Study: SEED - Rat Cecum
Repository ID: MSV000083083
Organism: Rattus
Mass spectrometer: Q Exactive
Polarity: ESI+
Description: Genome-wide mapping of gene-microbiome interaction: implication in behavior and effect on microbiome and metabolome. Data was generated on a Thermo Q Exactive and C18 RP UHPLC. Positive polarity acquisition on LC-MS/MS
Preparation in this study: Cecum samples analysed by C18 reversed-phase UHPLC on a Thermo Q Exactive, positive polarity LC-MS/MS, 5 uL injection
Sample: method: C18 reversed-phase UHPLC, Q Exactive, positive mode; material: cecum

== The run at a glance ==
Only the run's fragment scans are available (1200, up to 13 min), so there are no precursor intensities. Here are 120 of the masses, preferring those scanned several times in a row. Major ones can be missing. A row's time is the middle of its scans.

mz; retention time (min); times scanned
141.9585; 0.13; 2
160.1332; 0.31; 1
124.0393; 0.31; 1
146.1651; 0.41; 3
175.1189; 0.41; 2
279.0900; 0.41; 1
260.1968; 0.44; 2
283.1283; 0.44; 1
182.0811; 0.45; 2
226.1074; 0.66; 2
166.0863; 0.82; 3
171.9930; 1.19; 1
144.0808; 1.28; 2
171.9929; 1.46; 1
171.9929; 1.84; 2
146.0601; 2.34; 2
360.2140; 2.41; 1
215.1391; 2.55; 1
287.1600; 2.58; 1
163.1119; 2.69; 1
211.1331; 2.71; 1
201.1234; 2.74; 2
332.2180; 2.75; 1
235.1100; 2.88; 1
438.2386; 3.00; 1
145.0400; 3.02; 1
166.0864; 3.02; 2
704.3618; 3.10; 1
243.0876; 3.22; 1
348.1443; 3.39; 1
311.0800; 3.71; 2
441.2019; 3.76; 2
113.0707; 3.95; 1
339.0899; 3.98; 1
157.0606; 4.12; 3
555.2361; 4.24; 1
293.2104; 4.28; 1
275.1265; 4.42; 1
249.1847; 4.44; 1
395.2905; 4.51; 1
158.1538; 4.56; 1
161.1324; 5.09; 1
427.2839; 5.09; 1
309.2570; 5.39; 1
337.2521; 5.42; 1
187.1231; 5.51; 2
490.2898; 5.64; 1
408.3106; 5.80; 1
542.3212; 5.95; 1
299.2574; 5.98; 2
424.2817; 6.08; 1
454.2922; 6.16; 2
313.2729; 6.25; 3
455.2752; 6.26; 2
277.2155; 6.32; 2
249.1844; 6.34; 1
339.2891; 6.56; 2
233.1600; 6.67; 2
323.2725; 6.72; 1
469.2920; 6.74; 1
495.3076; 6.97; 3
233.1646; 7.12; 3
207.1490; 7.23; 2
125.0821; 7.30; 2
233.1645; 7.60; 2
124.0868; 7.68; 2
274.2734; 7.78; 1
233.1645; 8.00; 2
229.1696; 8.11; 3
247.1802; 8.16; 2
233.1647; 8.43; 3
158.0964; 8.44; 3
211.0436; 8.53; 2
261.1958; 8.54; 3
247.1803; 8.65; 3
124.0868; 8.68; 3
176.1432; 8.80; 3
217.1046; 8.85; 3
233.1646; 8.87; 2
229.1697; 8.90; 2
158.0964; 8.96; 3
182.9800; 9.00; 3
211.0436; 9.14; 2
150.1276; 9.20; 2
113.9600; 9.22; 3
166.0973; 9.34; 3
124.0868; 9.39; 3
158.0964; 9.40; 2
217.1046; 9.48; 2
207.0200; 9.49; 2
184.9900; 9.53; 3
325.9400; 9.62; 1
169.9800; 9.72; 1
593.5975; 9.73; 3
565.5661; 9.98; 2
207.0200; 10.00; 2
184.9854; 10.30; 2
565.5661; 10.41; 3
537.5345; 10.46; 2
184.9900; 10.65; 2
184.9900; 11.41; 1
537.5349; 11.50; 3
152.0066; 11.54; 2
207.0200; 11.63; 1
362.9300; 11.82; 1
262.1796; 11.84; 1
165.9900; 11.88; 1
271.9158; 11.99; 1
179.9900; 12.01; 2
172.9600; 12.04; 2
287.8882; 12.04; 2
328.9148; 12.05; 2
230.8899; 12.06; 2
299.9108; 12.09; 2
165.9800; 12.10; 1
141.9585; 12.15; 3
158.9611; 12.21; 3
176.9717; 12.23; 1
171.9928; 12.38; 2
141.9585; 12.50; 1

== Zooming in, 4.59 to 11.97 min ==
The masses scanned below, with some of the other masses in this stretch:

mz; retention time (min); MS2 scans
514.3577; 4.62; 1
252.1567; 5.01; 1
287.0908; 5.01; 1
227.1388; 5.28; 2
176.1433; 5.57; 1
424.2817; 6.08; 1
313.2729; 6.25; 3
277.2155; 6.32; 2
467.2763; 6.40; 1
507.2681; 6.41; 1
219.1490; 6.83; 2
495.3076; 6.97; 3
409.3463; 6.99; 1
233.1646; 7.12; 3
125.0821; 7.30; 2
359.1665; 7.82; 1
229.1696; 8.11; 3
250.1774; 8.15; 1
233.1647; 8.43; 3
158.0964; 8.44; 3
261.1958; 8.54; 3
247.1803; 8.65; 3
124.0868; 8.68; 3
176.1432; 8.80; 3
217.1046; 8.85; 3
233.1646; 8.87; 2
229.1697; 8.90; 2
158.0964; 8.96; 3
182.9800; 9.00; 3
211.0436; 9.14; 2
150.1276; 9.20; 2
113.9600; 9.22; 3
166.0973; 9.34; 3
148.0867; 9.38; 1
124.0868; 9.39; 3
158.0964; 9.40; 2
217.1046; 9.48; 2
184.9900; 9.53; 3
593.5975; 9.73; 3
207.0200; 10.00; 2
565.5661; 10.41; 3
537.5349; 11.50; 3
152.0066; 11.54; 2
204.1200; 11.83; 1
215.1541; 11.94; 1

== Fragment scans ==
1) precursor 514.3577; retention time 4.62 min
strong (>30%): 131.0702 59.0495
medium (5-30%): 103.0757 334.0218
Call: C24H52NO10+; most likely C24H48O10 as [M+NH4]+. No structure assigned.
Chance of each structure for C24H48O10 [M+NH4]+: 0.16 CC(O)COC(C)COC(C)COC(C)COC(C)COC(C)COC(C)COC(C)C(=O)O (in silico) | 0.08 CC(O)COC(C)COC(C)COC(C)C(=O)OC(C)COC(C)COC(C)COC(C)CO | 0.04 CC(O)COC(C)COC(C)COC(C)COC(C)COC(C)COC(C)COCCC(=O)O | 0.72 none of these
Annotated peaks: 59.0495: C3H7O+ | 103.0757: C5H11O2+ | 131.0702: C6H11O3+

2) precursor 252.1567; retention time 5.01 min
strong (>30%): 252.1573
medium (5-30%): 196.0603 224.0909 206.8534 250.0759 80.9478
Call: Ion formula C12H23NNaO3+; adduct and structure open. This ion alone may not settle the call.

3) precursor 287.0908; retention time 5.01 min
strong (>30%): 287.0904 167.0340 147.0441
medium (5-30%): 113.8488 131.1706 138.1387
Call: Likely Sakuranetin, COc1cc(O)c2c(c1)OC(c1ccc(O)cc1)CC2=O or a close isomer (C16H14O5, [M+H]+).
Chance of each structure for C16H14O5 [M+H]+: 0.38 Sakuranetin, COc1cc(O)c2c(c1)OC(c1ccc(O)cc1)CC2=O | 0.11 Helichrysetin, COc1cc(O)cc(O)c1C(=O)C=Cc1ccc(O)cc1 | 0.07 COc1cc(O)cc2c1OC(c1ccc(O)cc1)CC2=O | 0.06 COc1cc(O)cc2c1C(=O)CC(c1ccc(O)cc1)O2 | 0.06 Poriol, Cc1c(O)cc2c(c1O)C(=O)CC(c1ccc(O)cc1)O2 | 0.32 none of these
Annotated peaks: 147.0441: C9H7O2+ | 167.0340: C8H7O4+ | 287.0904: precursor

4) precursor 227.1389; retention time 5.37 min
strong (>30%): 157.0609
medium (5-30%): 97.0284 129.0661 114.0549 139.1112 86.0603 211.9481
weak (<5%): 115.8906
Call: Likely pentobarbital, CCCC(C)C1(CC)C(=O)NC(=O)NC1=O (C11H18N2O3, [M+H]+). Likely class: Diazines.
Chance of each structure for C11H18N2O3 [M+H]+: 0.81 pentobarbital, CCCC(C)C1(CC)C(=O)NC(=O)NC1=O | 0.04 5-ethyl-5-pentan-3-yl-1,3-diazinane-2,4,6-trione, CCC(CC)C1(CC)C(=O)NC(=O)NC1=O | 0.03 Amobarbital, CCC1(CCC(C)C)C(=O)N=C(O)NC1=O | 0.12 none of these
Annotated peaks: 86.0603: C4H8NO+ | 97.0284: C5H5O2+ | 114.0549: C5H8NO2+ | 129.0661: C5H9N2O2+ | 139.1112: C9H15O+ | 157.0609: C6H9N2O3+ (piece *C1(CC)C(=O)NC(=O)NC1=O)

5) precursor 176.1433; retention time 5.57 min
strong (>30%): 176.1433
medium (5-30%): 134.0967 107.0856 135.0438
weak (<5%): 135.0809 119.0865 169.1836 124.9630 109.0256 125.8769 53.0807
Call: Ion formula C12H18N+; adduct and structure open.

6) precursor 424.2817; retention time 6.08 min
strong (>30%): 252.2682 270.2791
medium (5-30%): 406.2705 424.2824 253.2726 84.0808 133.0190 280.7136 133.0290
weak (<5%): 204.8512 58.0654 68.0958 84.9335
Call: C20H43NO6P+; most likely C20H42NO6P as [M+H]+. No structure assigned. Likely class: Glycerophospholipids.
Annotated peaks: 58.0654: C3H8N+ | 84.0808: C5H10N+ | 133.0290: C8H5O2+ | 252.2682: C17H34N+ | 270.2791: C17H36NO+ | 406.2705: C20H41NO5P+ | 424.2824: precursor

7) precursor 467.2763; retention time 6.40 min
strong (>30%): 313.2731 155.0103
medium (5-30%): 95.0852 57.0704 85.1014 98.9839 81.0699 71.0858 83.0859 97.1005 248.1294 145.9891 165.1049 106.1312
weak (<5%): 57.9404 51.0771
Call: Ion formula probably C22H44O8P+.
Annotated peaks: 57.0704: C4H9+ | 71.0858: C5H11+ | 81.0699: C6H9+ | 83.0859: C6H11+ | 85.1014: C6H13+ | 95.0852: C7H11+ | 97.1005: C7H13+ | 98.9839: H4O4P+ | 155.0103: C3H8O5P+ | 313.2731: C19H37O3+

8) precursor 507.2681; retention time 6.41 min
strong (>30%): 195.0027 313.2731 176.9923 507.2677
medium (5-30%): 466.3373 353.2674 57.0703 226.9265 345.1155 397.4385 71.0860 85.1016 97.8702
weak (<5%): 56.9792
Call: Probably LPG 16:0, C22H45O9P, as [M+Na]+.
Annotated peaks: 57.0703: C4H9+ | 71.0860: C5H11+ | 85.1016: C6H13+ | 176.9923: C3H7NaO5P+ | 195.0027: C3H9NaO6P+ | 313.2731: C19H37O3+ | 507.2677: precursor

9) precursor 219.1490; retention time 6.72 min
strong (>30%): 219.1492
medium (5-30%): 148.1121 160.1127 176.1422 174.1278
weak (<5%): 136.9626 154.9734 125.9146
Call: C13H19N2O+; most likely C13H18N2O as [M+H]+. No structure assigned.
Annotated peaks: 148.1121: C10H14N+ | 160.1127: C11H14N+ | 174.1278: C12H16N+ | 219.1492: precursor

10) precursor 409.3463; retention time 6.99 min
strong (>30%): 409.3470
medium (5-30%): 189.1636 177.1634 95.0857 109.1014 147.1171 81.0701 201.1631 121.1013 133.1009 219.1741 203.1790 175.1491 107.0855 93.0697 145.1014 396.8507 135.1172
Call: Ion formula probably C29H45O+.
Annotated peaks: 81.0701: C6H9+ | 93.0697: C7H9+ | 95.0857: C7H11+ | 107.0855: C8H11+ | 109.1014: C8H13+ | 121.1013: C9H13+ | 133.1009: C10H13+ | 135.1172: C10H15+ | 145.1014: C11H13+ | 147.1171: C11H15+ | 177.1634: C13H21+ | 189.1636: C14H21+ | 201.1631: C15H21+ | 203.1790: C15H23+ | 219.1741: C15H23O+ | 409.3470: precursor

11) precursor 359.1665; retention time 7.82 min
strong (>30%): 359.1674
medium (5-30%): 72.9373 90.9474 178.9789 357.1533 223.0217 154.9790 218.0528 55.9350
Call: Reads as iron adduct ion (FeC17H34NOCl+). A better scan would help confirm this.

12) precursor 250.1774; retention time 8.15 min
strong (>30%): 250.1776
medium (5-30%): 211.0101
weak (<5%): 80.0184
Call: Ion formula probably C13H25NNaO2+. This ion alone may not settle the call.

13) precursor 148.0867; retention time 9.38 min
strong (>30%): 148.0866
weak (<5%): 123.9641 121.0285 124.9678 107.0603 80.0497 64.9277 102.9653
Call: Ion formula probably C8H10N3+.

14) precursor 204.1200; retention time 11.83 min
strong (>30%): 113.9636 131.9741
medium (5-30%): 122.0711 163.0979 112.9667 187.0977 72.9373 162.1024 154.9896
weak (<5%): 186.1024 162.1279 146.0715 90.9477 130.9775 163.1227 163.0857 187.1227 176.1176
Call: Small ions: 122.0711 C6H8N3+. No formula scored well. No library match.

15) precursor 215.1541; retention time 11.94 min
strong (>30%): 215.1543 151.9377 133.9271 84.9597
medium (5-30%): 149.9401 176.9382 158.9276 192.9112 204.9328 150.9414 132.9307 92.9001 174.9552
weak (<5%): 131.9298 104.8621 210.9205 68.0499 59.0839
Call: Reads as inorganic or metal-containing ion.

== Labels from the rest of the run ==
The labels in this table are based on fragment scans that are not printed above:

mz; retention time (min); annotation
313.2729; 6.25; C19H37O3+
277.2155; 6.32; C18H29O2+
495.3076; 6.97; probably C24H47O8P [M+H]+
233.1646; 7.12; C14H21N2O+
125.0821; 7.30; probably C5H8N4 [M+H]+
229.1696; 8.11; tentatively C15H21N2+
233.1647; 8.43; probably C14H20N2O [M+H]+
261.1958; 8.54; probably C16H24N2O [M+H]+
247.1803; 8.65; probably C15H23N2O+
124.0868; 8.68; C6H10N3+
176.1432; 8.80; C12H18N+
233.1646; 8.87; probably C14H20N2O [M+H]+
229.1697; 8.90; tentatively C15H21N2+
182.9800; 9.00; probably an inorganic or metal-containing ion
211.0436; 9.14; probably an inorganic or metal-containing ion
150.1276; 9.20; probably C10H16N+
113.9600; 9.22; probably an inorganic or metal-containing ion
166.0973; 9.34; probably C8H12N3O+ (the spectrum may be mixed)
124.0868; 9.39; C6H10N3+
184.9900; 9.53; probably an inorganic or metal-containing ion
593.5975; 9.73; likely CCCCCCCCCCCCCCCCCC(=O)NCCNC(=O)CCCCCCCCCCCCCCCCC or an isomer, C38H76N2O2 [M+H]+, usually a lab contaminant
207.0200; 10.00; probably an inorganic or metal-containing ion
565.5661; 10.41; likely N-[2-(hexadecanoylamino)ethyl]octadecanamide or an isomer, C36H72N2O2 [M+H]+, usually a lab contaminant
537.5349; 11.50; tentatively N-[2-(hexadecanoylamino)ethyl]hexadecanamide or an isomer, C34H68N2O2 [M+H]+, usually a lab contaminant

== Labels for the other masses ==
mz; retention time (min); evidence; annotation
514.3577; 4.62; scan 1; probably C24H48O10 [M+NH4]+
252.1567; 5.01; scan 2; probably C12H23NNaO3+
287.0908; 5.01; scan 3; likely Sakuranetin or an isomer, C16H14O5 [M+H]+
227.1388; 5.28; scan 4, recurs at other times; likely pentobarbital, C11H18N2O3 [M+H]+ (perhaps background, or a peak's tail)
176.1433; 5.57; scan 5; probably C12H18N+
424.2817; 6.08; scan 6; probably C20H42NO6P [M+H]+
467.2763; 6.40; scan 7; tentatively C22H44O8P+
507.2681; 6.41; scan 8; likely LPG 16:0, C22H45O9P [M+Na]+
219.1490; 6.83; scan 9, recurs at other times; probably C13H18N2O [M+H]+ (perhaps background, or a peak's tail)
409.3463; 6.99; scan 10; tentatively C29H45O+
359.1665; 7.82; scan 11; probably an iron adduct ion
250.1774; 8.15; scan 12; tentatively C13H25NNaO2+
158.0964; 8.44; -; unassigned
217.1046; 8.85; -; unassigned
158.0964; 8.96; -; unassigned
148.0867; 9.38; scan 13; tentatively C8H10N3+
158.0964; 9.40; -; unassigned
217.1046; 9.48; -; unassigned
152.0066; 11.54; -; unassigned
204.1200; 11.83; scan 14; unassigned
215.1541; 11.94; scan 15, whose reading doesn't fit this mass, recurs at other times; unassigned (perhaps background, or a peak's tail)